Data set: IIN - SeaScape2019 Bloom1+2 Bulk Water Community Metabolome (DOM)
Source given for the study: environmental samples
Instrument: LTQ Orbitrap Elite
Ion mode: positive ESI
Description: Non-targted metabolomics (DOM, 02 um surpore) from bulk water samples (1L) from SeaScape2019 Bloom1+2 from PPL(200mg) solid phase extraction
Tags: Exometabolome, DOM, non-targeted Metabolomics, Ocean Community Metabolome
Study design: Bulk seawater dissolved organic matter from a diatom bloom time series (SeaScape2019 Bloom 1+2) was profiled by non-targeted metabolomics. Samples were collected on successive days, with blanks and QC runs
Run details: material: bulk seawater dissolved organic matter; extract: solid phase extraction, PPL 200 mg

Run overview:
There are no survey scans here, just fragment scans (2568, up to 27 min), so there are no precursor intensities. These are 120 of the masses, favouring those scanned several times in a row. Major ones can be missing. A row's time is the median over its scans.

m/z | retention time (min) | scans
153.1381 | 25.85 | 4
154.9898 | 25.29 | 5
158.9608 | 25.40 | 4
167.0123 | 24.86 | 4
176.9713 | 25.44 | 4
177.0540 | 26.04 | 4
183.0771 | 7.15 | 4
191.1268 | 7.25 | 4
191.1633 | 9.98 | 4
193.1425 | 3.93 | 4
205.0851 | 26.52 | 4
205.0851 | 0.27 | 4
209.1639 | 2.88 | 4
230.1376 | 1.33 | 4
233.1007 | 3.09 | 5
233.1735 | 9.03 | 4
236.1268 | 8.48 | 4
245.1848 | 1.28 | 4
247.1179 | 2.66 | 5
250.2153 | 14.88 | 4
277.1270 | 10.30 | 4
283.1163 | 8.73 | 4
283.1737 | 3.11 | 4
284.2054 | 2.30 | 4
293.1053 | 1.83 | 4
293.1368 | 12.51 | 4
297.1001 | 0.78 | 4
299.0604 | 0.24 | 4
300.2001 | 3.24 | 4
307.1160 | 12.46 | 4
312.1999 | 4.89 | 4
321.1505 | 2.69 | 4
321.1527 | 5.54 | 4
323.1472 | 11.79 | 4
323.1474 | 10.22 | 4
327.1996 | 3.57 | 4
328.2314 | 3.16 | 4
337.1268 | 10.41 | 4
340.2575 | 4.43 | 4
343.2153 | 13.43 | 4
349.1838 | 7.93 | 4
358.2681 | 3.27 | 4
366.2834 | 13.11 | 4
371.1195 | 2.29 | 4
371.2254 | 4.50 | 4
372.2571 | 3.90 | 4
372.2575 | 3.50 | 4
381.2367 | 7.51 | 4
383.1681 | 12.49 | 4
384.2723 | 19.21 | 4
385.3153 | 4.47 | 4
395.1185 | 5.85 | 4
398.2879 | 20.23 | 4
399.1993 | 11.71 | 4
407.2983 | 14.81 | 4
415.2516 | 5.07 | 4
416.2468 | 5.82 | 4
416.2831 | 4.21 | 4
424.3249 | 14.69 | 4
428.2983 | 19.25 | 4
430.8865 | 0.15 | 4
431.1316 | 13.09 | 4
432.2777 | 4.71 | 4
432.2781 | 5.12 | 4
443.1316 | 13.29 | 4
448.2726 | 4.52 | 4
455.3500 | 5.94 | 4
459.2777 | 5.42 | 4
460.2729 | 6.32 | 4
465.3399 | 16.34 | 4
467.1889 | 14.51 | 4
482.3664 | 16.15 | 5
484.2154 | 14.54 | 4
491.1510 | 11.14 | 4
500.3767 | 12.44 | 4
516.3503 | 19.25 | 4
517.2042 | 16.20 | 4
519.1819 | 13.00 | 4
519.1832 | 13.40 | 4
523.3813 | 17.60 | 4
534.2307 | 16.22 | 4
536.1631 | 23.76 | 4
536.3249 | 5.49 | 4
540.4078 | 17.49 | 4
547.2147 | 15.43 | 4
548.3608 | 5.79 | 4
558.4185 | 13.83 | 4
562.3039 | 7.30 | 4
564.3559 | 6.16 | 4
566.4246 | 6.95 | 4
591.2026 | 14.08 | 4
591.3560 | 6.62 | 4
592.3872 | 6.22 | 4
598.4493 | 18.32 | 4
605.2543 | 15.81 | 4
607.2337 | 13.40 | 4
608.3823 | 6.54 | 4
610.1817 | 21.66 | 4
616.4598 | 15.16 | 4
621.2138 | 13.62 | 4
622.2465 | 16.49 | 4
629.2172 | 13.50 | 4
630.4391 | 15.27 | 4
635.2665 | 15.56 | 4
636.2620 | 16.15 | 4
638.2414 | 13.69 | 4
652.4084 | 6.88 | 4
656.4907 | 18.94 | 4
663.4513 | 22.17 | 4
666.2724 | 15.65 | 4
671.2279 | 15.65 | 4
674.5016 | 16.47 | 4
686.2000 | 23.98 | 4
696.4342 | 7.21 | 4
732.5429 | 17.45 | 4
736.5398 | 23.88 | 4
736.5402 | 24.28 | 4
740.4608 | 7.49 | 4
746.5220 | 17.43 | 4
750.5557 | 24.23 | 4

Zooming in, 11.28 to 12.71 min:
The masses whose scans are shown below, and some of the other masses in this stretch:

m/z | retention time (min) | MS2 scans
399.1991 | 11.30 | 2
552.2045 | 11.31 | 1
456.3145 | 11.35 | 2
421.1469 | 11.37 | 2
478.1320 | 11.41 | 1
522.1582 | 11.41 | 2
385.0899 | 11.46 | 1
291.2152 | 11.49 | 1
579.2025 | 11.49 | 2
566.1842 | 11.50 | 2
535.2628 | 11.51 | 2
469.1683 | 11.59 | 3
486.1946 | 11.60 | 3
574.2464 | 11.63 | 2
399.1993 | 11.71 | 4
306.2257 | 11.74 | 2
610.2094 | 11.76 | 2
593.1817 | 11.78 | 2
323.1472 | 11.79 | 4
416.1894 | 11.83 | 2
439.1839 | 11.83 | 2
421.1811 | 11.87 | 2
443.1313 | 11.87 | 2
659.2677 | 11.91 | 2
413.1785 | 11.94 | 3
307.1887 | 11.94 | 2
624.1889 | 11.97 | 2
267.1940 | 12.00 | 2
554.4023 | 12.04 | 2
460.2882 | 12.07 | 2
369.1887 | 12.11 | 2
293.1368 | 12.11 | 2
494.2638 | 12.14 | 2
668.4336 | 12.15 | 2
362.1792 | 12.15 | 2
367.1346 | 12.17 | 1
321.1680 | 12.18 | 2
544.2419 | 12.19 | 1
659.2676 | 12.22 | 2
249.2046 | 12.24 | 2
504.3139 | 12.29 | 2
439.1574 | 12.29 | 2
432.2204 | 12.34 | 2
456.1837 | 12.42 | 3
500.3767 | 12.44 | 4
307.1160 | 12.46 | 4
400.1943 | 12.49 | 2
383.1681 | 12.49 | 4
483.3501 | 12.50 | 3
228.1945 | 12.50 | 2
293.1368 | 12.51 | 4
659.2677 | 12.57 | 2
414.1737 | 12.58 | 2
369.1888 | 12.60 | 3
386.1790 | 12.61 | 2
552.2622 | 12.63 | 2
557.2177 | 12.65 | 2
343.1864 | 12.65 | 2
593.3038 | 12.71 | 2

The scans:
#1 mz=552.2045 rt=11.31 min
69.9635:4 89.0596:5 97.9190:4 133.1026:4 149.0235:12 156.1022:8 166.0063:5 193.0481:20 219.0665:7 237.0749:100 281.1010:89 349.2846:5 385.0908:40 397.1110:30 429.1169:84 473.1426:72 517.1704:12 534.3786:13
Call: C26H34NO12+; most likely C26H30O12 as [M+NH4]+. No structure assigned. (p = 0.98).
Possible structures for C26H30O12 [M+NH4]+ (probability):
  0.19 O=C(OCCOCCO)c1ccc(C(=O)OCCOC(=O)c2ccc(C(=O)OCCOCCO)cc2)cc1 (in silico)
  0.81 other
Fragment ions:
  89.0596 = C4H9O2+
  149.0235 = C8H5O3+
  156.1022 = C8H14NO2+
  193.0481 = C10H9O4+
  237.0749 = C12H13O5+
  281.1010 = C14H17O6+
  397.1110 = C18H21O10+ loss of C8H13NO2
  473.1426 = C24H25O10+
  517.1704 = C26H29O11+ loss of H2O + NH3

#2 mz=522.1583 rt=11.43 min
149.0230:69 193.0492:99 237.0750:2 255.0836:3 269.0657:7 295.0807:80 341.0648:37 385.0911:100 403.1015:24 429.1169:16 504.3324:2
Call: C24H28NO12+; most likely C24H24O12 as [M+NH4]+. No structure assigned. (p = 0.99).
Fragment ions:
  149.0230 = C8H5O3+
  193.0492 = C10H9O4+
  269.0657 = C12H13O7+
  295.0807 = C14H15O7+
  341.0648 = C18H13O7+ loss of C6H15NO5
  385.0911 = C20H17O8+ loss of C4H11NO4
  403.1015 = C20H19O9+ loss of C4H9NO3
  429.1169 = C22H21O9+ loss of C2H7NO3

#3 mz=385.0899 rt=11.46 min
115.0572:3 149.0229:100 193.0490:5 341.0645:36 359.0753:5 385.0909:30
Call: The ion is C20H17O8+. May be an in-source fragment. (p = 0.94).
Fragment ions:
  149.0229 = C8H5O3+
  193.0490 = C10H9O4+ loss of C10H8O4
  341.0645 = C18H13O7+ loss of C2H4O
  359.0753 = C18H15O8+ loss of C2H2
  385.0909 = C20H17O8+ precursor

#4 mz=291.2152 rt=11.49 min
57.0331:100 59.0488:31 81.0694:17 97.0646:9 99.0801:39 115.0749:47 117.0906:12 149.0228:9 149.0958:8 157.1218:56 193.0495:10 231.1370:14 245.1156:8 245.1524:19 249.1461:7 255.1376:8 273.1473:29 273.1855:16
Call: C15H31O5+; most likely C15H30O5 as [M+H]+. No structure assigned. (p = 0.91).
Possible structures for C15H30O5 [M+H]+ (probability):
  0.40 C=CCOCC(C)OCC(C)OCC(C)OCC(C)O
  0.18 2-[2-[2-(2-prop-2-enoxypropoxy)propoxy]propoxy]propan-1-ol, C=CCOC(C)COC(C)COC(C)COC(C)CO
  0.42 other
Fragment ions:
  57.0331 = C3H5O+
  59.0488 = C3H7O+
  81.0694 = C6H9+
  97.0646 = C6H9O+
  99.0801 = C6H11O+ loss of C9H20O4
  115.0749 = C6H11O2+ loss of C9H20O3
  117.0906 = C6H13O2+ loss of C9H18O3
  149.0958 = C10H13O+
  157.1218 = C9H17O2+ loss of C6H14O3

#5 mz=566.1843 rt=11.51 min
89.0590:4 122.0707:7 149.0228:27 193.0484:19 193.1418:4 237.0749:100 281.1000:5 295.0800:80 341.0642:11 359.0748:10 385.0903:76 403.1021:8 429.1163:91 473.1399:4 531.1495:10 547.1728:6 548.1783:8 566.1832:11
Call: C26H32NO13+; most likely C26H28O13 as [M+NH4]+. No structure assigned. (p = 0.95).
Fragment ions:
  89.0590 = C4H9O2+
  149.0228 = C8H5O3+
  193.0484 = C10H9O4+
  237.0749 = C12H13O5+
  295.0800 = C14H15O7+
  341.0642 = C18H13O7+
  359.0748 = C18H15O8+
  385.0903 = C20H17O8+ loss of C6H15NO5
  403.1021 = C20H19O9+ loss of C6H13NO4
  429.1163 = C22H21O9+ loss of C4H11NO4
  531.1495 = C26H27O12+ loss of H2O + NH3
  566.1832 = C26H32NO13+ precursor

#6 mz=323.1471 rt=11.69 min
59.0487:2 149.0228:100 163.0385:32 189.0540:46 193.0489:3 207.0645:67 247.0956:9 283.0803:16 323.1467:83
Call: The ion is C17H23O6+. (p = 0.93). Class: Benzene and substituted derivatives.
Fragment ions:
  149.0228 = C8H5O3+ loss of C9H18O3
  163.0385 = C9H7O3+ loss of C8H16O3
  189.0540 = C11H9O3+ loss of C6H14O3
  207.0645 = C11H11O4+ loss of C6H12O2
  247.0956 = C14H15O4+ loss of C3H8O2
  323.1467 = C17H23O6+ precursor

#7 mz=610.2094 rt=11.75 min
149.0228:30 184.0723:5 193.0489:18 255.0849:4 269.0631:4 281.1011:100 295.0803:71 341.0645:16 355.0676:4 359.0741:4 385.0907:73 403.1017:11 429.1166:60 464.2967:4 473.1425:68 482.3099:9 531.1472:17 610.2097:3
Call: C28H36NO14+; most likely C28H32O14 as [M+NH4]+. No structure assigned. (p = 0.98). Class: Carboxylic acids and derivatives.
Fragment ions:
  149.0228 = C8H5O3+
  193.0489 = C10H9O4+
  255.0849 = C12H15O6+
  281.1011 = C14H17O6+
  295.0803 = C14H15O7+
  341.0645 = C18H13O7+
  385.0907 = C20H17O8+
  403.1017 = C20H19O9+
  429.1166 = C22H21O9+ loss of C6H15NO5
  473.1425 = C24H25O10+ loss of C4H11NO4
  531.1472 = C26H27O12+
  610.2097 = C28H36NO14+ precursor

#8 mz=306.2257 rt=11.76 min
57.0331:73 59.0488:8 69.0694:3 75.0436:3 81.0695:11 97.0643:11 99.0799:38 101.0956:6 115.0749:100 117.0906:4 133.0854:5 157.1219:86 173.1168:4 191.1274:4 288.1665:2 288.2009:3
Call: C15H32NO5+; most likely C15H28O5 as [M+NH4]+. No structure assigned. (p = 0.96).
Possible structures for C15H28O5 [M+NH4]+ (probability):
  0.09 C=CCOCC(C)OCC(C)OCC(C)OCC1CO1 (in silico)
  0.04 C=CCOC(C)COC(C)COC(C)COCC1CO1
  0.87 other
Fragment ions:
  57.0331 = C3H5O+
  59.0488 = C3H7O+
  81.0695 = C6H9+
  97.0643 = C6H9O+
  99.0799 = C6H11O+
  101.0956 = C6H13O+
  115.0749 = C6H11O2+ loss of C9H21NO3
  117.0906 = C6H13O2+ loss of C9H19NO3
  133.0854 = C6H13O3+ loss of C9H19NO2
  157.1219 = C9H17O2+ loss of C6H15NO3
  191.1274 = C9H19O4+ loss of C6H13NO

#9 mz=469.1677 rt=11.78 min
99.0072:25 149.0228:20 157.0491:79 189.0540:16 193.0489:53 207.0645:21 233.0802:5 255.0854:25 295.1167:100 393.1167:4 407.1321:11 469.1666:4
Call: The ion is C22H29O11+. (p = 0.92).
Fragment ions:
  99.0072 = C4H3O3+
  149.0228 = C8H5O3+
  157.0491 = C7H9O4+
  189.0540 = C11H9O3+
  193.0489 = C10H9O4+
  207.0645 = C11H11O4+
  233.0802 = C13H13O4+
  255.0854 = C12H15O6+
  295.1167 = C15H19O6+ loss of C7H10O5
  407.1321 = C20H23O9+ loss of C2H6O2
  469.1666 = C22H29O11+ precursor

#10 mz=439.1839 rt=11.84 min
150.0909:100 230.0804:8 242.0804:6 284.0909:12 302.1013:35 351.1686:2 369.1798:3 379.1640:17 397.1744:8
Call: The ion is C24H27N2O6+. (p = 0.95).
Fragment ions:
  150.0909 = C9H12NO+
  230.0804 = C13H12NO3+
  242.0804 = C14H12NO3+ loss of C10H15NO3
  284.0909 = C16H14NO4+ loss of C8H13NO2
  302.1013 = C16H16NO5+ loss of C8H11NO
  379.1640 = C22H23N2O4+ loss of C2H4O2
  397.1744 = C22H25N2O5+ loss of C2H2O

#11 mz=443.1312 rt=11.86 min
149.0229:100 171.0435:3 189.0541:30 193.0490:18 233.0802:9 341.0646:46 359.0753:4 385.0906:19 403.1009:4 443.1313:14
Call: Best ion formula, uncertain: C23H23O9+. (p = 0.90).
Fragment ions:
  149.0229 = C8H5O3+
  189.0541 = C11H9O3+
  193.0490 = C10H9O4+
  233.0802 = C13H13O4+
  341.0646 = C18H13O7+ loss of C5H10O2
  359.0753 = C18H15O8+ loss of C5H8O
  385.0906 = C20H17O8+ loss of C3H6O
  443.1313 = C23H23O9+ precursor

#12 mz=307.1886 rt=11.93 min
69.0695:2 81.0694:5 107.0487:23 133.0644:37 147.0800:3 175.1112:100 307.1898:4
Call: The ion is C18H27O4+. (p = 0.99).
Fragment ions:
  81.0694 = C6H9+
  107.0487 = C7H7O+
  133.0644 = C9H9O+ loss of C9H18O3
  175.1112 = C12H15O+ loss of C6H12O3
  307.1898 = C18H27O4+ precursor

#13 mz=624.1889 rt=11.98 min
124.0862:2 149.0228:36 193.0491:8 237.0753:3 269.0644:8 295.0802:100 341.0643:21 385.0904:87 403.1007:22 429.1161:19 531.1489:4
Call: C28H34NO15+; most likely C28H30O15 as [M+NH4]+. No structure assigned. (p = 0.96).
Fragment ions:
  149.0228 = C8H5O3+
  193.0491 = C10H9O4+
  269.0644 = C12H13O7+
  295.0802 = C14H15O7+
  341.0643 = C18H13O7+
  385.0904 = C20H17O8+
  403.1007 = C20H19O9+
  429.1161 = C22H21O9+ loss of C6H13NO6

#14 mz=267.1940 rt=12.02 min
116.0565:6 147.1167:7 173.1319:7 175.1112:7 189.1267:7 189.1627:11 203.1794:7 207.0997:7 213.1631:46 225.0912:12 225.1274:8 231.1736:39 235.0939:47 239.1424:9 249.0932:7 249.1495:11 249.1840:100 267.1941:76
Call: Best ion formula, uncertain: C16H27O3+. (p = 0.65).
Fragment ions:
  147.1167 = C11H15+ loss of C5H12O3
  173.1319 = C13H17+
  189.1267 = C13H17O+
  189.1627 = C14H21+ loss of C2H6O3
  203.1794 = C15H23+ loss of CH2O2 + H2O
  213.1631 = C16H21+ loss of 3 H2O
  231.1736 = C16H23O+ loss of 2 H2O
  249.1840 = C16H25O2+ loss of H2O
  267.1941 = C16H27O3+ precursor

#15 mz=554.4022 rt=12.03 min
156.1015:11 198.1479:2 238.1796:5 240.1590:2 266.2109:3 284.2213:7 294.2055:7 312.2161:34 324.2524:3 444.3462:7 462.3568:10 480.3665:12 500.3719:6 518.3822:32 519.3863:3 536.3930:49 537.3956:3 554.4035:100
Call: C31H56NO7+; most likely C31H55NO7 as [M+H]+. No structure assigned. (p = 0.72).
Fragment ions:
  156.1015 = C8H14NO2+
  238.1796 = C14H24NO2+
  240.1590 = C13H22NO3+
  266.2109 = C16H28NO2+
  284.2213 = C16H30NO3+
  294.2055 = C17H28NO3+
  312.2161 = C17H30NO4+
  324.2524 = C19H34NO3+
  444.3462 = C28H46NO3+
  462.3568 = C28H48NO4+ loss of C3H8O3
  480.3665 = C28H50NO5+ loss of C3H6O2
  500.3719 = C31H50NO4+ loss of 3 H2O
  518.3822 = C31H52NO5+ loss of 2 H2O
  536.3930 = C31H54NO6+ loss of H2O
  554.4035 = C31H56NO7+ precursor

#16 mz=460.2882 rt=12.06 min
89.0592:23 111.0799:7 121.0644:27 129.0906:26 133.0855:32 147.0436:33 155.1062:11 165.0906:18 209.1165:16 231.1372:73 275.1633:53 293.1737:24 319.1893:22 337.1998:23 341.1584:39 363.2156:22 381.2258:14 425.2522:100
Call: C23H42NO8+; most likely C23H38O8 as [M+NH4]+. No structure assigned. (p = 0.97). Class: Organooxygen compounds.
Fragment ions:
  89.0592 = C4H9O2+
  111.0799 = C7H11O+
  121.0644 = C8H9O+
  129.0906 = C7H13O2+
  133.0855 = C6H13O3+
  147.0436 = C9H7O2+
  155.1062 = C9H15O2+
  165.0906 = C10H13O2+
  209.1165 = C12H17O3+
  231.1372 = C15H19O2+
  363.2156 = C21H31O5+
  381.2258 = C21H33O6+
  425.2522 = C23H37O7+ loss of H2O + NH3

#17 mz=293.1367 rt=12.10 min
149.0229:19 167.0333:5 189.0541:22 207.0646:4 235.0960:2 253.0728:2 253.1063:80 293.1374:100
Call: Best ion formula, uncertain: C16H21O5+. (p = 0.78).
Fragment ions:
  149.0229 = C8H5O3+ loss of C8H16O2
  167.0333 = C8H7O4+ loss of C8H14O
  189.0541 = C11H9O3+ loss of C5H12O2
  207.0646 = C11H11O4+ loss of C5H10O
  253.1063 = C13H17O5+ loss of C3H4
  293.1374 = C16H21O5+ precursor

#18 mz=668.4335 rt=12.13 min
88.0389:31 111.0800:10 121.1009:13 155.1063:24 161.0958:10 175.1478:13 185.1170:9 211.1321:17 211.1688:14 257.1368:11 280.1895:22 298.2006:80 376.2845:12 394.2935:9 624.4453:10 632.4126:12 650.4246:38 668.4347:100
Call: The ion is C36H62NO10+. (p = 0.93).
Fragment ions:
  88.0389 = C3H6NO2+
  111.0800 = C7H11O+
  121.1009 = C9H13+
  155.1063 = C9H15O2+
  161.0958 = C11H13O+
  175.1478 = C13H19+
  185.1170 = C10H17O3+
  211.1321 = C12H19O3+
  211.1688 = C13H23O2+
  257.1368 = C13H21O5+
  280.1895 = C16H26NO3+
  298.2006 = C16H28NO4+
  376.2845 = C23H38NO3+
  394.2935 = C23H40NO4+
  624.4453 = C35H62NO8+ loss of CO2
  632.4126 = C36H58NO8+ loss of 2 H2O
  650.4246 = C36H60NO9+ loss of H2O
  668.4347 = C36H62NO10+ precursor

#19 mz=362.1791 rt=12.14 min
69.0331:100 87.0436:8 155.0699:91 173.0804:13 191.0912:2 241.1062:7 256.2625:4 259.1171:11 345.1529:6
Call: C16H28NO8+; most likely C16H24O8 as [M+NH4]+. No structure assigned. (p = 0.99).
Possible structures for C16H24O8 [M+NH4]+ (probability):
  0.48 CC1CC(=O)OC(C)CC(=O)OC(C)CC(=O)OC(C)CC(=O)O1
  0.03 CC=CC(=O)OC(C)CC(=O)OC(C)CC(=O)OC(C)CC(=O)O (in silico)
  0.49 other
Fragment ions:
  69.0331 = C4H5O+
  87.0436 = C4H7O2+
  155.0699 = C8H11O3+
  173.0804 = C8H13O4+ loss of C8H15NO4
  241.1062 = C12H17O5+ loss of C4H11NO3
  259.1171 = C12H19O6+ loss of C4H9NO2
  345.1529 = C16H25O8+ loss of NH3

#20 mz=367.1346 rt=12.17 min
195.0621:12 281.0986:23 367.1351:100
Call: Comes out with scan 19, and together they fit one molecule, C16H24O8, as [M+NH4]+ there and [M+Na]+ here. That would make the ion C16H24NaO8+.
Fragment ions:
  195.0621 = C8H12NaO4+ loss of C8H12O4
  281.0986 = C12H18NaO6+ loss of C4H6O2
  367.1351 = C16H24NaO8+ precursor

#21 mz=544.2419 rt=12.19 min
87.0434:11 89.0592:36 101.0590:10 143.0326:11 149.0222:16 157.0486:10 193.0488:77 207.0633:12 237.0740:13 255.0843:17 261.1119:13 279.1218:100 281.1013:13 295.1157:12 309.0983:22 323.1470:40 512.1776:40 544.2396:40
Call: Small ions: 101.0590 C5H9O2+, 89.0592 C4H9O2+, 87.0434 C4H7O2+. Commonly read as 89.0592 (polyethylene glycol unit), though other structures fit.

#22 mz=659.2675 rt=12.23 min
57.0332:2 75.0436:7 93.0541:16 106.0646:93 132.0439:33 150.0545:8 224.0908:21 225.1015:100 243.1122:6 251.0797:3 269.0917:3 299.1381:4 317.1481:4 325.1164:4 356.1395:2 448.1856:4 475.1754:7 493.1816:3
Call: C35H39N4O9+; most likely C35H38N4O9 as [M+H]+. No structure assigned. (p = 0.91). Class: Benzene and substituted derivatives.
Possible structures for C35H38N4O9 [M+H]+ (probability):
  0.20 O=C(Nc1ccc(Cc2ccc(NC(=O)OCC(O)CO)cc2)cc1)Nc1ccc(Cc2ccc(NC(=O)OCC(O)CO)cc2)cc1 (in silico)
  0.80 other
Fragment ions:
  75.0436 = C3H7O2+
  93.0541 = C3H9O3+
  106.0646 = C7H8N+
  132.0439 = C8H6NO+
  150.0545 = C8H8NO2+
  224.0908 = C11H14NO4+
  225.1015 = C14H13N2O+
  243.1122 = C14H15N2O2+
  325.1164 = C18H17N2O4+
  448.1856 = C25H26N3O5+
  475.1754 = C28H27O7+ loss of C7H12N4O2

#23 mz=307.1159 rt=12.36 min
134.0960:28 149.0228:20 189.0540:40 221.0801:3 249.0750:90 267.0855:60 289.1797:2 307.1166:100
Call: Best ion formula, uncertain: C16H19O6+. (p = 0.72).
Fragment ions:
  149.0228 = C8H5O3+ loss of C8H14O3
  189.0540 = C11H9O3+ loss of C5H10O3
  249.0750 = C13H13O5+ loss of C3H6O
  267.0855 = C13H15O6+ loss of C3H4
  307.1166 = C16H19O6+ precursor

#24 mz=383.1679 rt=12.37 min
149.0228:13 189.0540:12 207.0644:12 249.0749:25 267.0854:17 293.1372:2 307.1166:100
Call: C19H27O8+; most likely C19H26O8 as [M+H]+. No structure assigned. (p = 0.82).
Fragment ions:
  149.0228 = C8H5O3+
  189.0540 = C11H9O3+ loss of C8H18O5
  207.0644 = C11H11O4+ loss of C8H16O4
  249.0749 = C13H13O5+ loss of C6H14O3
  267.0854 = C13H15O6+ loss of C6H12O2
  307.1166 = C16H19O6+ loss of C3H8O2

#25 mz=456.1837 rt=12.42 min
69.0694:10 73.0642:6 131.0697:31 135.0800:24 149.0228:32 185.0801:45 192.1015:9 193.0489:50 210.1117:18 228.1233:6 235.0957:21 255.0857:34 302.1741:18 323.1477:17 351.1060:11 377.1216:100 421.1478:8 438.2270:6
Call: C21H30NO10+; most likely C21H26O10 as [M+NH4]+. No structure assigned. (p = 0.96). Class: Carboxylic acids and derivatives.
Fragment ions:
  69.0694 = C5H9+
  73.0642 = C4H9O+
  131.0697 = C6H11O3+
  135.0800 = C9H11O+
  149.0228 = C8H5O3+
  185.0801 = C9H13O4+
  192.1015 = C11H14NO2+
  193.0489 = C10H9O4+
  210.1117 = C11H16NO3+
  228.1233 = C11H18NO4+
  235.0957 = C13H15O4+
  255.0857 = C12H15O6+
  302.1741 = C18H24NO3+ loss of C3H6O7
  323.1477 = C17H23O6+ loss of C4H7NO4
  351.1060 = C17H19O8+ loss of C4H11NO2
  377.1216 = C19H21O8+
  421.1478 = C21H25O9+ loss of H2O + NH3

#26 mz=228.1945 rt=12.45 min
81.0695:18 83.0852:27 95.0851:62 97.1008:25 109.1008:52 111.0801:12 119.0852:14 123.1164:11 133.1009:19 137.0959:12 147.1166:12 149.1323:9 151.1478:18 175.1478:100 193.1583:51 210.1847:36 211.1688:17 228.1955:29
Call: The ion is C13H26NO2+. (p = 1.00). Class: Fatty Acyls.
Fragment ions:
  81.0695 = C6H9+ loss of C7H17NO2
  83.0852 = C6H11+ loss of C7H15NO2
  95.0851 = C7H11+ loss of C6H15NO2
  97.1008 = C7H13+ loss of C6H13NO2
  109.1008 = C8H13+ loss of C5H13NO2
  111.0801 = C7H11O+ loss of C6H15NO
  119.0852 = C9H11+
  123.1164 = C9H15+ loss of C4H11NO2
  133.1009 = C10H13+
  147.1166 = C11H15+
  149.1323 = C11H17+
  151.1478 = C11H19+ loss of C2H7NO2
  175.1478 = C13H19+ loss of 2 H2O + NH3
  193.1583 = C13H21O+ loss of H2O + NH3
  210.1847 = C13H24NO+ loss of H2O
  211.1688 = C13H23O2+ loss of NH3
  228.1955 = C13H26NO2+ precursor

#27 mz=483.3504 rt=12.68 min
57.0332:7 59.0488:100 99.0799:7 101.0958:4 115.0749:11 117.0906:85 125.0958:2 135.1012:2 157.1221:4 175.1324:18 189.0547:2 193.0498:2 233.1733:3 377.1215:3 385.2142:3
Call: C24H50O9, seen as [M+H]+. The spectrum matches PPG (8), CC(O)COC(C)COC(C)COC(C)COC(C)COC(C)COC(C)COC(C)CO (MSI level 2). A positional isomer or stereoisomer could give the same spectrum.
Fragment ions:
  57.0332 = C3H5O+
  59.0488 = C3H7O+
  99.0799 = C6H11O+
  101.0958 = C6H13O+
  115.0749 = C6H11O2+
  117.0906 = C6H13O2+
  175.1324 = C9H19O3+
  233.1733 = C12H25O4+

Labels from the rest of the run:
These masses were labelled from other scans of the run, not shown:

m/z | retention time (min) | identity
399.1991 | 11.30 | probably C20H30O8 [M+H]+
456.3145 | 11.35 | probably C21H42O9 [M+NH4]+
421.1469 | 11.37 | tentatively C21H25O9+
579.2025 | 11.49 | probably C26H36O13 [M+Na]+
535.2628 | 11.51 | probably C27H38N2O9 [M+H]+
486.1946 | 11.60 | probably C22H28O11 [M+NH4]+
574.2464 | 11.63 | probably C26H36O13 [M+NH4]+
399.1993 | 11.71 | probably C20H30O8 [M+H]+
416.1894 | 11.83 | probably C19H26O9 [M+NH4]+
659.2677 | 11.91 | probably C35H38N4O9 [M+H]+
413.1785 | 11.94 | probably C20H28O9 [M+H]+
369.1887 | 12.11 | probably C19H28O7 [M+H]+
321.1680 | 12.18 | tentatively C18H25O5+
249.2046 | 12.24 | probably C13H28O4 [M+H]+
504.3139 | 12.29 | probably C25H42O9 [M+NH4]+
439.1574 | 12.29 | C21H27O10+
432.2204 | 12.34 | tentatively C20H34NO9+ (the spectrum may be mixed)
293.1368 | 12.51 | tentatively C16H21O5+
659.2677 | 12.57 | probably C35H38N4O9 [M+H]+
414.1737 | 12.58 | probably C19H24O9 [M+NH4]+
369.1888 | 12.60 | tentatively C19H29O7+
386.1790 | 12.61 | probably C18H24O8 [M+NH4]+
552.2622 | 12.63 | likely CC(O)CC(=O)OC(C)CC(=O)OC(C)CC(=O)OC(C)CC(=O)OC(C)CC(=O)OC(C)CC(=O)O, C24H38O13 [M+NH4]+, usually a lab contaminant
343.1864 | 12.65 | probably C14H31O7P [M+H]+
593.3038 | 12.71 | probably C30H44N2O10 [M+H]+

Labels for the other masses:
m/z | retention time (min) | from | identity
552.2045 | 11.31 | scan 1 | probably C26H30O12 [M+NH4]+
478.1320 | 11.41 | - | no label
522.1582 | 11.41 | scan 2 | probably C24H24O12 [M+NH4]+
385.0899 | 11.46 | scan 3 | C20H17O8+
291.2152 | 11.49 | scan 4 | probably C15H30O5 [M+H]+
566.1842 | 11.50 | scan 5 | probably C26H28O13 [M+NH4]+
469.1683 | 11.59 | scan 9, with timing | probably [M+H]+ of the molecule that gives 486.1946 (C22H28O11)
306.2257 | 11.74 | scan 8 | probably C15H28O5 [M+NH4]+
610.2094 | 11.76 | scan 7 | probably C28H32O14 [M+NH4]+
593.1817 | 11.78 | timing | probably [M+H]+ of the molecule that gives 610.2094 (C28H32O14)
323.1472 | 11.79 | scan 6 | C17H23O6+
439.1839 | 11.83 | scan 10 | C24H27N2O6+
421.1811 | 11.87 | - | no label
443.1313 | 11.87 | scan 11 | tentatively C23H23O9+
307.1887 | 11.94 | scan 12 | C18H27O4+
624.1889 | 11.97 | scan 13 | probably C28H30O15 [M+NH4]+
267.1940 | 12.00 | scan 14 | tentatively C16H27O3+
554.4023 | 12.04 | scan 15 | probably C31H55NO7 [M+H]+
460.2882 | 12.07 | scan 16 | probably C23H38O8 [M+NH4]+
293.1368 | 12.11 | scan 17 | tentatively C16H21O5+
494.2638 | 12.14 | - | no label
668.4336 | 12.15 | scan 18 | C36H62NO10+
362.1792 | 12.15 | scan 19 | probably C16H24O8 [M+NH4]+
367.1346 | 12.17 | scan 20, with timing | probably [M+Na]+ of the molecule that gives 362.1792 (C16H24O8)
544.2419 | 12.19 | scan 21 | no label
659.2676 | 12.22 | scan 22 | probably C35H38N4O9 [M+H]+
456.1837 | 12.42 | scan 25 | probably C21H26O10 [M+NH4]+
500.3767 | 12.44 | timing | probably [M+NH4]+ of the molecule that gives 483.3501 (putatively PPG (8)), usually a lab contaminant
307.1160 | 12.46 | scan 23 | tentatively C16H19O6+
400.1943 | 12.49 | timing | probably [M+NH4]+ of the molecule that gives 383.1681 (C19H26O8)
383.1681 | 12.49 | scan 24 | probably C19H26O8 [M+H]+
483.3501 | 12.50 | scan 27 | putatively PPG (8), C24H50O9 [M+H]+, usually a lab contaminant
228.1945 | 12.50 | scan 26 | C13H26NO2+
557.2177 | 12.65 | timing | probably [M+Na]+ of the molecule that gives 552.2622 (C24H38O13), usually a lab contaminant

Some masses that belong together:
- At 11.60 min, 2 masses probably come from one molecule, C22H28O11: 486.1946 [M+NH4]+ and 469.1683 [M+H]+.
- At 11.76 min, 2 masses probably come from one molecule, C28H32O14: 610.2094 [M+NH4]+ and 593.1817 [M+H]+.
- At 12.15 min, 2 masses probably come from one molecule, C16H24O8: 362.1792 [M+NH4]+ and 367.1346 [M+Na]+.
- At 12.49 min, 2 masses probably come from one molecule, C19H26O8: 383.1681 [M+H]+ and 400.1943 [M+NH4]+.
- At 12.50 min, 2 masses probably come from one molecule, putatively PPG (8) (C24H50O9), usually a lab contaminant: 483.3501 [M+H]+ and 500.3767 [M+NH4]+.
- At 12.63 min, 2 masses probably come from one molecule, likely CC(O)CC(=O)OC(C)CC(=O)OC(C)CC(=O)OC(C)CC(=O)OC(C)CC(=O)OC(C)CC(=O)O (C24H38O13), usually a lab contaminant: 552.2622 [M+NH4]+ and 557.2177 [M+Na]+.